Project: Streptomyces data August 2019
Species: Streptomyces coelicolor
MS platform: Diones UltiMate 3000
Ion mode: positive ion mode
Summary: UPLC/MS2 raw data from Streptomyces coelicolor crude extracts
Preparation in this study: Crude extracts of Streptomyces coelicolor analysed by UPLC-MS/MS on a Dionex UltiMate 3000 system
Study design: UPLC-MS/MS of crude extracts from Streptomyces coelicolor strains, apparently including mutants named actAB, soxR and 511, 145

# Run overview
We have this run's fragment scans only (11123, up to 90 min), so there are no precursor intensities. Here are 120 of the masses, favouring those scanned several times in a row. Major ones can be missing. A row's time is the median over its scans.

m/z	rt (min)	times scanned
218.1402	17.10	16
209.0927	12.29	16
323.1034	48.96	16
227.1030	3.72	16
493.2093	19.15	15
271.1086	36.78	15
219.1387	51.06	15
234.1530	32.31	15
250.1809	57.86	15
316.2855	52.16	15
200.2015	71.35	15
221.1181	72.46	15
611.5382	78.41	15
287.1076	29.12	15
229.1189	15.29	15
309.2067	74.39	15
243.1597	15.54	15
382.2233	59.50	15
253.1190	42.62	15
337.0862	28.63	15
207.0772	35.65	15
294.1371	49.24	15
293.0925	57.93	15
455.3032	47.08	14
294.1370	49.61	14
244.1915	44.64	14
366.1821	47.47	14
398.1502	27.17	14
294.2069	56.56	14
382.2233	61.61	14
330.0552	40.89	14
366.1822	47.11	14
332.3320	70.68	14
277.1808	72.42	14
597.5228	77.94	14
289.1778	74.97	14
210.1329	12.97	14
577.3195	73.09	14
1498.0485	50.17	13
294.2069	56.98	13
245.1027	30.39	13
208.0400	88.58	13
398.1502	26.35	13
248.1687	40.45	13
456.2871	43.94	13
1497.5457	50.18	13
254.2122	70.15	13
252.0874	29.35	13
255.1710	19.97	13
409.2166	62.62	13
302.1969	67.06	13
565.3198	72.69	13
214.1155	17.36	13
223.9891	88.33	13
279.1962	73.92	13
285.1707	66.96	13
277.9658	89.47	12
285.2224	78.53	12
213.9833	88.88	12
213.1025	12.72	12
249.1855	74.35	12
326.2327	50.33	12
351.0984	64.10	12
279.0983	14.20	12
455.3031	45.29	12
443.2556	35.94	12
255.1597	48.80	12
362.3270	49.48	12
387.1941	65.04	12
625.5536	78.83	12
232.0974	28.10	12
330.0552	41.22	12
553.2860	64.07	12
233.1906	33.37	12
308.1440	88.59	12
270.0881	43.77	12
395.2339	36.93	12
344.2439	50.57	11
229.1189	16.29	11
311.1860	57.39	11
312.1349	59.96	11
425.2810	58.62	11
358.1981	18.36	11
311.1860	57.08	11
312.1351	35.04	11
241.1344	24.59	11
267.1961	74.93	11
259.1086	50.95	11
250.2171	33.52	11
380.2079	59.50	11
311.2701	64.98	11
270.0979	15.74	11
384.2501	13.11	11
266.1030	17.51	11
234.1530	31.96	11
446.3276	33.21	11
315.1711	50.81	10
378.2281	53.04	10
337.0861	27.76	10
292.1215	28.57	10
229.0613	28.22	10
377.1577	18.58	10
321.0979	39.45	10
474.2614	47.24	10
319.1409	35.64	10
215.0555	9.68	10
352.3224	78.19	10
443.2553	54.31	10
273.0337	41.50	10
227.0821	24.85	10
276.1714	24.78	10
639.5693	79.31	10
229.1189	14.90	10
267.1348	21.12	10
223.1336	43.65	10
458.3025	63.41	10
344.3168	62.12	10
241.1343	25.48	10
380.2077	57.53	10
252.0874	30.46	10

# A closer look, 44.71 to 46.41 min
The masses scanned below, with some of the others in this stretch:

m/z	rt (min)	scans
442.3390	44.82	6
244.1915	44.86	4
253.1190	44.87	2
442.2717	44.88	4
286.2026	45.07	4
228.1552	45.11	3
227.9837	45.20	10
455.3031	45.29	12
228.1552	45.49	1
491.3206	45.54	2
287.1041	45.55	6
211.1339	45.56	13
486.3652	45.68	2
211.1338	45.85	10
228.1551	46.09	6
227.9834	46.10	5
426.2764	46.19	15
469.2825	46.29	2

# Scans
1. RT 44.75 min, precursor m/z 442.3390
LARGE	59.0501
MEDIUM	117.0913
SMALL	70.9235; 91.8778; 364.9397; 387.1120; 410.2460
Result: Likely PPG (7), CC(O)COC(C)COC(C)COC(C)COC(C)COC(C)COC(C)CO (C21H44O8, [M+NH4]+). Likely class: Organooxygen compounds. This scan alone may not settle the call.
Assigned peaks:
  117.0913 C6H13O2+
  59.0501 C3H7O+
Chance of each structure for C21H44O8 [M+NH4]+:
  PPG (7), CC(O)COC(C)COC(C)COC(C)COC(C)COC(C)COC(C)CO: 0.81
  none of these: 0.19

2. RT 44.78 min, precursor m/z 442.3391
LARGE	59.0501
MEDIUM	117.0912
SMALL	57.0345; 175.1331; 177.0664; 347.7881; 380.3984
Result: Likely PPG (7), CC(O)COC(C)COC(C)COC(C)COC(C)COC(C)COC(C)CO (C21H44O8, [M+NH4]+). Likely class: Organooxygen compounds. This scan alone may not settle the call.
Assigned peaks:
  175.1331 C9H19O3+
  117.0912 C6H13O2+
  59.0501 C3H7O+
  57.0345 C3H5O+
Chance of each structure for C21H44O8 [M+NH4]+:
  PPG (7), CC(O)COC(C)COC(C)COC(C)COC(C)COC(C)COC(C)CO: 0.81
  none of these: 0.19

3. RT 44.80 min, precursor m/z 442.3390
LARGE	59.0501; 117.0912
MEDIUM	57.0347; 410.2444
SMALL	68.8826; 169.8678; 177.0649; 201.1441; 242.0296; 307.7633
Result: Likely PPG (7), CC(O)COC(C)COC(C)COC(C)COC(C)COC(C)COC(C)CO (C21H44O8, [M+NH4]+). Likely class: Organooxygen compounds. This scan alone may not settle the call.
Assigned peaks:
  117.0912 C6H13O2+
  59.0501 C3H7O+
Chance of each structure for C21H44O8 [M+NH4]+:
  PPG (7), CC(O)COC(C)COC(C)COC(C)COC(C)COC(C)COC(C)CO: 0.81
  none of these: 0.19

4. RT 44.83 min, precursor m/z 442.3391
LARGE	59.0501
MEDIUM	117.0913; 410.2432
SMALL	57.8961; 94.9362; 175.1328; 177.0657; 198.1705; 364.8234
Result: Likely PPG (7), CC(O)COC(C)COC(C)COC(C)COC(C)COC(C)COC(C)CO (C21H44O8, [M+NH4]+). Likely class: Organooxygen compounds. This scan alone may not settle the call.
Assigned peaks:
  175.1328 C9H19O3+
  117.0913 C6H13O2+
  59.0501 C3H7O+
Chance of each structure for C21H44O8 [M+NH4]+:
  PPG (7), CC(O)COC(C)COC(C)COC(C)COC(C)COC(C)COC(C)CO: 0.81
  none of these: 0.19

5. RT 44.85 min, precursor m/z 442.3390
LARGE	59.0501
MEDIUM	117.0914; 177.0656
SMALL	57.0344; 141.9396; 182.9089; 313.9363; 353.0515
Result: Likely PPG (7), CC(O)COC(C)COC(C)COC(C)COC(C)COC(C)COC(C)CO (C21H44O8, [M+NH4]+). Likely class: Organooxygen compounds. This scan alone may not settle the call.
Assigned peaks:
  117.0914 C6H13O2+
  59.0501 C3H7O+
  57.0344 C3H5O+
Chance of each structure for C21H44O8 [M+NH4]+:
  PPG (7), CC(O)COC(C)COC(C)COC(C)COC(C)COC(C)COC(C)CO: 0.81
  none of these: 0.19

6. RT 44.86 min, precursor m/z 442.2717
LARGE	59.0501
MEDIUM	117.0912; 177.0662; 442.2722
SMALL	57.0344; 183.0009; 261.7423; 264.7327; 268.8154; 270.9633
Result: Ion formula probably C25H36N3O4+. This spectrum alone may not be enough to confirm it.
Assigned peaks:
  442.2722 C25H36N3O4+ precursor
  177.0662 C9H9N2O2+
  117.0912 C6H13O2+
  59.0501 C3H7O+
  57.0344 C3H5O+

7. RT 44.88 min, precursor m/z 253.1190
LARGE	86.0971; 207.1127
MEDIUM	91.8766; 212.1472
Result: Likely formula C12H16N2O4 ([M+H]+, ion C12H17N2O4+). Likely class: Carboxylic acids and derivatives.
Assigned peaks:
  207.1127 C11H15N2O2+
  86.0971 C5H12N+

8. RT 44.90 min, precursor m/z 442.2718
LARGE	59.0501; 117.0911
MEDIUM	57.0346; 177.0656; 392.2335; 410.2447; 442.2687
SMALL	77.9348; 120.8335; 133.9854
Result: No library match. Formula: undetermined. Precursor loses CH4O to 410.2447. Low-mass fragments fit 117.0911 C6H13O2+.

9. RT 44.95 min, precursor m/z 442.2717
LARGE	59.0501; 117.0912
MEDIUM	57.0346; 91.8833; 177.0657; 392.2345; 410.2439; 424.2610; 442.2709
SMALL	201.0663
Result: Ion formula probably C25H36N3O4+. This spectrum alone may not be enough to confirm it.
Assigned peaks:
  442.2709 C25H36N3O4+ precursor
  424.2610 C25H34N3O3+
  410.2439 C24H32N3O3+
  392.2345 C24H30N3O2+
  201.0663 C11H9N2O2+
  177.0657 C9H9N2O2+
  117.0912 C6H13O2+
  59.0501 C3H7O+

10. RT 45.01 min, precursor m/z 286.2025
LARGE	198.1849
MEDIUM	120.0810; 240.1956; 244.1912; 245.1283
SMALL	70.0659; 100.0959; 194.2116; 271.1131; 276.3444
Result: Ion formula probably C15H28NO4+. Likely class: Carboxylic acids and derivatives.
Assigned peaks:
  244.1912 C13H26NO3+
  240.1956 C14H26NO2+
  198.1849 C12H24NO+
  120.0810 C8H10N+
  70.0659 C4H8N+

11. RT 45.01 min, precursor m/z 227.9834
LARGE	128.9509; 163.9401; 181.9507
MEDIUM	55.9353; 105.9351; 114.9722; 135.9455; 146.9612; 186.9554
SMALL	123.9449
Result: Likely inorganic or metal-containing ion.

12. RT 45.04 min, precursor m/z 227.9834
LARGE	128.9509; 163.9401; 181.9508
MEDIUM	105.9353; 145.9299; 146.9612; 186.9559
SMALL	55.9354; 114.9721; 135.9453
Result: Likely inorganic or metal-containing ion.

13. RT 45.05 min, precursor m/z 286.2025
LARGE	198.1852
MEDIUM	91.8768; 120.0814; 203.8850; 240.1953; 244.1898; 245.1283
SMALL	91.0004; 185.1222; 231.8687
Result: Ion formula probably C15H28NO4+.
Assigned peaks:
  240.1953 C14H26NO2+
  198.1852 C12H24NO+
  120.0814 C8H10N+

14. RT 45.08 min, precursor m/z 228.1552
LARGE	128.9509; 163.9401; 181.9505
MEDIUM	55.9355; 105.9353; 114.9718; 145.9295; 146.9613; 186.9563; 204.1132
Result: Likely inorganic or metal-containing ion.

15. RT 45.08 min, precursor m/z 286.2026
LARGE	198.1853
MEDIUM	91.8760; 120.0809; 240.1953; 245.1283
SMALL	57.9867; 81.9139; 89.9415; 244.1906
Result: Ion formula probably C15H28NO4+. Likely class: Carboxylic acids and derivatives.
Assigned peaks:
  244.1906 C13H26NO3+
  240.1953 C14H26NO2+
  198.1853 C12H24NO+
  120.0809 C8H10N+

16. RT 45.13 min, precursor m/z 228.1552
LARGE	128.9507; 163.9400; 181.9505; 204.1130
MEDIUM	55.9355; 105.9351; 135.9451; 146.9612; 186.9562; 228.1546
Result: Likely inorganic or metal-containing ion.

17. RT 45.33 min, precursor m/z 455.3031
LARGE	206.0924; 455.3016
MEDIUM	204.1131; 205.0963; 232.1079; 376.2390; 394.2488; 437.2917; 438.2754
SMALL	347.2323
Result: Composition C26H39N4O3+; not identified further.
Assigned peaks:
  455.3016 C26H39N4O3+ precursor
  438.2754 C26H36N3O3+
  437.2917 C26H37N4O2+
  394.2488 C24H32N3O2+
  376.2390 C24H30N3O+
  347.2323 C20H31N2O3+
  232.1079 C12H14N3O2+
  206.0924 C10H12N3O2+
  204.1131 C11H14N3O+

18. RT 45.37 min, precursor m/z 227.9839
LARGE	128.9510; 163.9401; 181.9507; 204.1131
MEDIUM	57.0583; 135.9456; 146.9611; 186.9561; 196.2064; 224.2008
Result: Likely inorganic or metal-containing ion.

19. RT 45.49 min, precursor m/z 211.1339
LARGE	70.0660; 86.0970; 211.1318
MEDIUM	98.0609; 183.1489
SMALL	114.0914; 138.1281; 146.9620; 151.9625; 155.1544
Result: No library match. Formula: undetermined.

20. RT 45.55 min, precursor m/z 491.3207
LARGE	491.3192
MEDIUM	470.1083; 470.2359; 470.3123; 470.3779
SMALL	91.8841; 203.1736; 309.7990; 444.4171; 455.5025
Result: Composition C23H48NaO9+; not identified further. This ion alone may not settle the call.

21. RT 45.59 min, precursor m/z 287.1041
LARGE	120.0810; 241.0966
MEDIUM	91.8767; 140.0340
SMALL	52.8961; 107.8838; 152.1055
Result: [M+H]+ of C15H14N2O4; best candidate, uncertain: O=C(NC(Cc1ccccc1)C(=O)O)c1ncccc1O. Likely class: Carboxylic acids and derivatives.
Assigned peaks:
  241.0966 C14H13N2O2+
  140.0340 C6H6NO3+
  120.0810 C8H10N+
Chance of each structure for C15H14N2O4 [M+H]+:
  O=C(NC(Cc1ccccc1)C(=O)O)c1ncccc1O: 0.67
  none of these: 0.33

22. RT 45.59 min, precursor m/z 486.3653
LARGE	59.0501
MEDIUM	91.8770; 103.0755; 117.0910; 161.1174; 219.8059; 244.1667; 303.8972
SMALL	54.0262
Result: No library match. Formula: undetermined. Low-mass fragments fit 161.1174 C8H17O3+, 117.0910 C6H13O2+, 103.0755 C5H11O2+.

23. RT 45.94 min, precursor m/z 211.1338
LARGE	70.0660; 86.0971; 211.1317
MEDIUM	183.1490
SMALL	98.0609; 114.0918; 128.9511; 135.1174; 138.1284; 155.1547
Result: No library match. Formula: undetermined. Low-mass fragments fit 135.1174 C10H15+.

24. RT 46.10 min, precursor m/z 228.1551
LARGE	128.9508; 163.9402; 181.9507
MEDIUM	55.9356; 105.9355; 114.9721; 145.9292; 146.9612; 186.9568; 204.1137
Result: Likely inorganic or metal-containing ion.

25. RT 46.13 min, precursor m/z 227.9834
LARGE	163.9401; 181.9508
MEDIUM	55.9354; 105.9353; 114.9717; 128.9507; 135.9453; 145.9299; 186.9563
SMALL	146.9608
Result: Likely inorganic or metal-containing ion.

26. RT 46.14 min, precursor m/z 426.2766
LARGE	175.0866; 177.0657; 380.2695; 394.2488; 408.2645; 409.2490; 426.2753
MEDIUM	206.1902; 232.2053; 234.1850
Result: Ion C25H36N3O3+; neutral C25H35N3O3, RDBE 10; structure open.
Assigned peaks:
  426.2753 C25H36N3O3+ precursor
  409.2490 C25H33N2O3+
  408.2645 C25H34N3O2+
  394.2488 C24H32N3O2+
  380.2695 C24H34N3O+
  234.1850 C15H24NO+
  232.2053 C16H26N+
  206.1902 C14H24N+
  177.0657 C9H9N2O2+
  175.0866 C10H11N2O+

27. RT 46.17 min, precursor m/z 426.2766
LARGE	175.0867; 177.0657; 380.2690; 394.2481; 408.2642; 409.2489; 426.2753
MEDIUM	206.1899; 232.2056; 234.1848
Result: Best formula C25H35N3O3 as [M+H]+; not identified further.
Assigned peaks:
  426.2753 C25H36N3O3+ precursor
  409.2489 C25H33N2O3+
  408.2642 C25H34N3O2+
  394.2481 C24H32N3O2+
  380.2690 C24H34N3O+
  234.1848 C15H24NO+
  232.2056 C16H26N+
  206.1899 C14H24N+
  177.0657 C9H9N2O2+
  175.0867 C10H11N2O+

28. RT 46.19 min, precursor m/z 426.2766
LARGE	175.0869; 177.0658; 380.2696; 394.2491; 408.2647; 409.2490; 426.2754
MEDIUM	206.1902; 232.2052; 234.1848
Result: Ion C25H36N3O3+; neutral C25H35N3O3, RDBE 10; structure open.
Assigned peaks:
  426.2754 C25H36N3O3+ precursor
  409.2490 C25H33N2O3+
  408.2647 C25H34N3O2+
  394.2491 C24H32N3O2+
  380.2696 C24H34N3O+
  234.1848 C15H24NO+
  206.1902 C14H24N+
  177.0658 C9H9N2O2+
  175.0869 C10H11N2O+

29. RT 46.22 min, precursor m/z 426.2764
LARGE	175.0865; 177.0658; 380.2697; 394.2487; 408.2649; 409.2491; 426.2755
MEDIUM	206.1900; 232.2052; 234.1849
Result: Ion C25H36N3O3+; neutral C25H35N3O3, RDBE 10; structure open.
Assigned peaks:
  426.2755 C25H36N3O3+ precursor
  409.2491 C25H33N2O3+
  408.2649 C25H34N3O2+
  394.2487 C24H32N3O2+
  380.2697 C24H34N3O+
  234.1849 C15H24NO+
  232.2052 C16H26N+
  206.1900 C14H24N+
  177.0658 C9H9N2O2+
  175.0865 C10H11N2O+

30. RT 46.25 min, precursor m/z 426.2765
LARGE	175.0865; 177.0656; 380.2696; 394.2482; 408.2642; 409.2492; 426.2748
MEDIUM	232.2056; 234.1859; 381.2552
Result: Formula only (level 4): C25H35N3O3, [M+H]+.
Assigned peaks:
  426.2748 C25H36N3O3+ precursor
  409.2492 C25H33N2O3+
  408.2642 C25H34N3O2+
  394.2482 C24H32N3O2+
  381.2552 C24H33N2O2+
  380.2696 C24H34N3O+
  234.1859 C15H24NO+
  232.2056 C16H26N+
  177.0656 C9H9N2O2+
  175.0865 C10H11N2O+

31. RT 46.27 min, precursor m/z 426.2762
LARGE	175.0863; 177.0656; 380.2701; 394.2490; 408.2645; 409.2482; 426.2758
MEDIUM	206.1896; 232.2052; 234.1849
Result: Ion C25H36N3O3+; neutral C25H35N3O3, RDBE 10; structure open.
Assigned peaks:
  426.2758 C25H36N3O3+ precursor
  409.2482 C25H33N2O3+
  408.2645 C25H34N3O2+
  394.2490 C24H32N3O2+
  380.2701 C24H34N3O+
  234.1849 C15H24NO+
  232.2052 C16H26N+
  206.1896 C14H24N+
  177.0656 C9H9N2O2+
  175.0863 C10H11N2O+

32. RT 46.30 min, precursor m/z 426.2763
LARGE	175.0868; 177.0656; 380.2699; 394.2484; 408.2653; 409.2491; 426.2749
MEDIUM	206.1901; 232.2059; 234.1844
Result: Formula only (level 4): C25H35N3O3, [M+H]+.
Assigned peaks:
  426.2749 C25H36N3O3+ precursor
  409.2491 C25H33N2O3+
  408.2653 C25H34N3O2+
  394.2484 C24H32N3O2+
  380.2699 C24H34N3O+
  232.2059 C16H26N+
  206.1901 C14H24N+
  177.0656 C9H9N2O2+
  175.0868 C10H11N2O+

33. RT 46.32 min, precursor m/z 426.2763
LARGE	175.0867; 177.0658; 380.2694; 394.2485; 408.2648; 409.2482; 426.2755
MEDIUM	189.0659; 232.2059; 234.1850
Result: Ion C25H36N3O3+; neutral C25H35N3O3, RDBE 10; structure open.
Assigned peaks:
  426.2755 C25H36N3O3+ precursor
  409.2482 C25H33N2O3+
  408.2648 C25H34N3O2+
  394.2485 C24H32N3O2+
  380.2694 C24H34N3O+
  234.1850 C15H24NO+
  232.2059 C16H26N+
  189.0659 C10H9N2O2+
  177.0658 C9H9N2O2+
  175.0867 C10H11N2O+

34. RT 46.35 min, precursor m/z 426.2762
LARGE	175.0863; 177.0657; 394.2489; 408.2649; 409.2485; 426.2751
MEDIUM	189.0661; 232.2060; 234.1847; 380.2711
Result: C25H36N3O3+ fits the precursor's mass; [M+H]+ of C25H35N3O3. Structure not assigned.
Assigned peaks:
  426.2751 C25H36N3O3+ precursor
  409.2485 C25H33N2O3+
  408.2649 C25H34N3O2+
  394.2489 C24H32N3O2+
  380.2711 C24H34N3O+
  234.1847 C15H24NO+
  232.2060 C16H26N+
  189.0661 C10H9N2O2+
  177.0657 C9H9N2O2+
  175.0863 C10H11N2O+

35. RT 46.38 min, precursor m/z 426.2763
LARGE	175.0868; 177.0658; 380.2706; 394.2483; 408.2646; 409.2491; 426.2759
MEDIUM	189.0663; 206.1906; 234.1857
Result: C25H36N3O3+ fits the precursor's mass; [M+H]+ of C25H35N3O3. Structure not assigned.
Assigned peaks:
  426.2759 C25H36N3O3+ precursor
  409.2491 C25H33N2O3+
  408.2646 C25H34N3O2+
  394.2483 C24H32N3O2+
  380.2706 C24H34N3O+
  234.1857 C15H24NO+
  206.1906 C14H24N+
  189.0663 C10H9N2O2+
  177.0658 C9H9N2O2+
  175.0868 C10H11N2O+

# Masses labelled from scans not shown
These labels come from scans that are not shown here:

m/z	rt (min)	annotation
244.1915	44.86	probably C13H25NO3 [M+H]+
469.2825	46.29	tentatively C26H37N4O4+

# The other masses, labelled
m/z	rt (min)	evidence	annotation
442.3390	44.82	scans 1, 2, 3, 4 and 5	likely PPG (7), C21H44O8 [M+NH4]+, usually a lab contaminant
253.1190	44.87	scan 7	probably C12H16N2O4 [M+H]+
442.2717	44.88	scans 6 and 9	tentatively C25H36N3O4+
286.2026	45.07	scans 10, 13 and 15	tentatively C15H28NO4+
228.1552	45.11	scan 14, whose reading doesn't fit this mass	not assigned
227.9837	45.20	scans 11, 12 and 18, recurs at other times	probably an inorganic or metal-containing ion (perhaps background, or a peak's tail)
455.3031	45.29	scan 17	C26H39N4O3+
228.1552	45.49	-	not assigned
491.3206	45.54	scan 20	probably C23H48NaO9+
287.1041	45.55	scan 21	tentatively O=C(NC(Cc1ccccc1)C(=O)O)c1ncccc1O, C15H14N2O4 [M+H]+
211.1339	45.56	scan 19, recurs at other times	not assigned (perhaps background, or a peak's tail)
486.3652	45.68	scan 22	not assigned
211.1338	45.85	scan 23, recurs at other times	not assigned (perhaps background, or a peak's tail)
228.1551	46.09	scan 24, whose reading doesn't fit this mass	not assigned
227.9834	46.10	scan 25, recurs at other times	probably an inorganic or metal-containing ion (perhaps background, or a peak's tail)
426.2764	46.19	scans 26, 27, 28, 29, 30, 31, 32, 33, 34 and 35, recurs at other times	probably C25H35N3O3 [M+H]+ (perhaps background, or a peak's tail)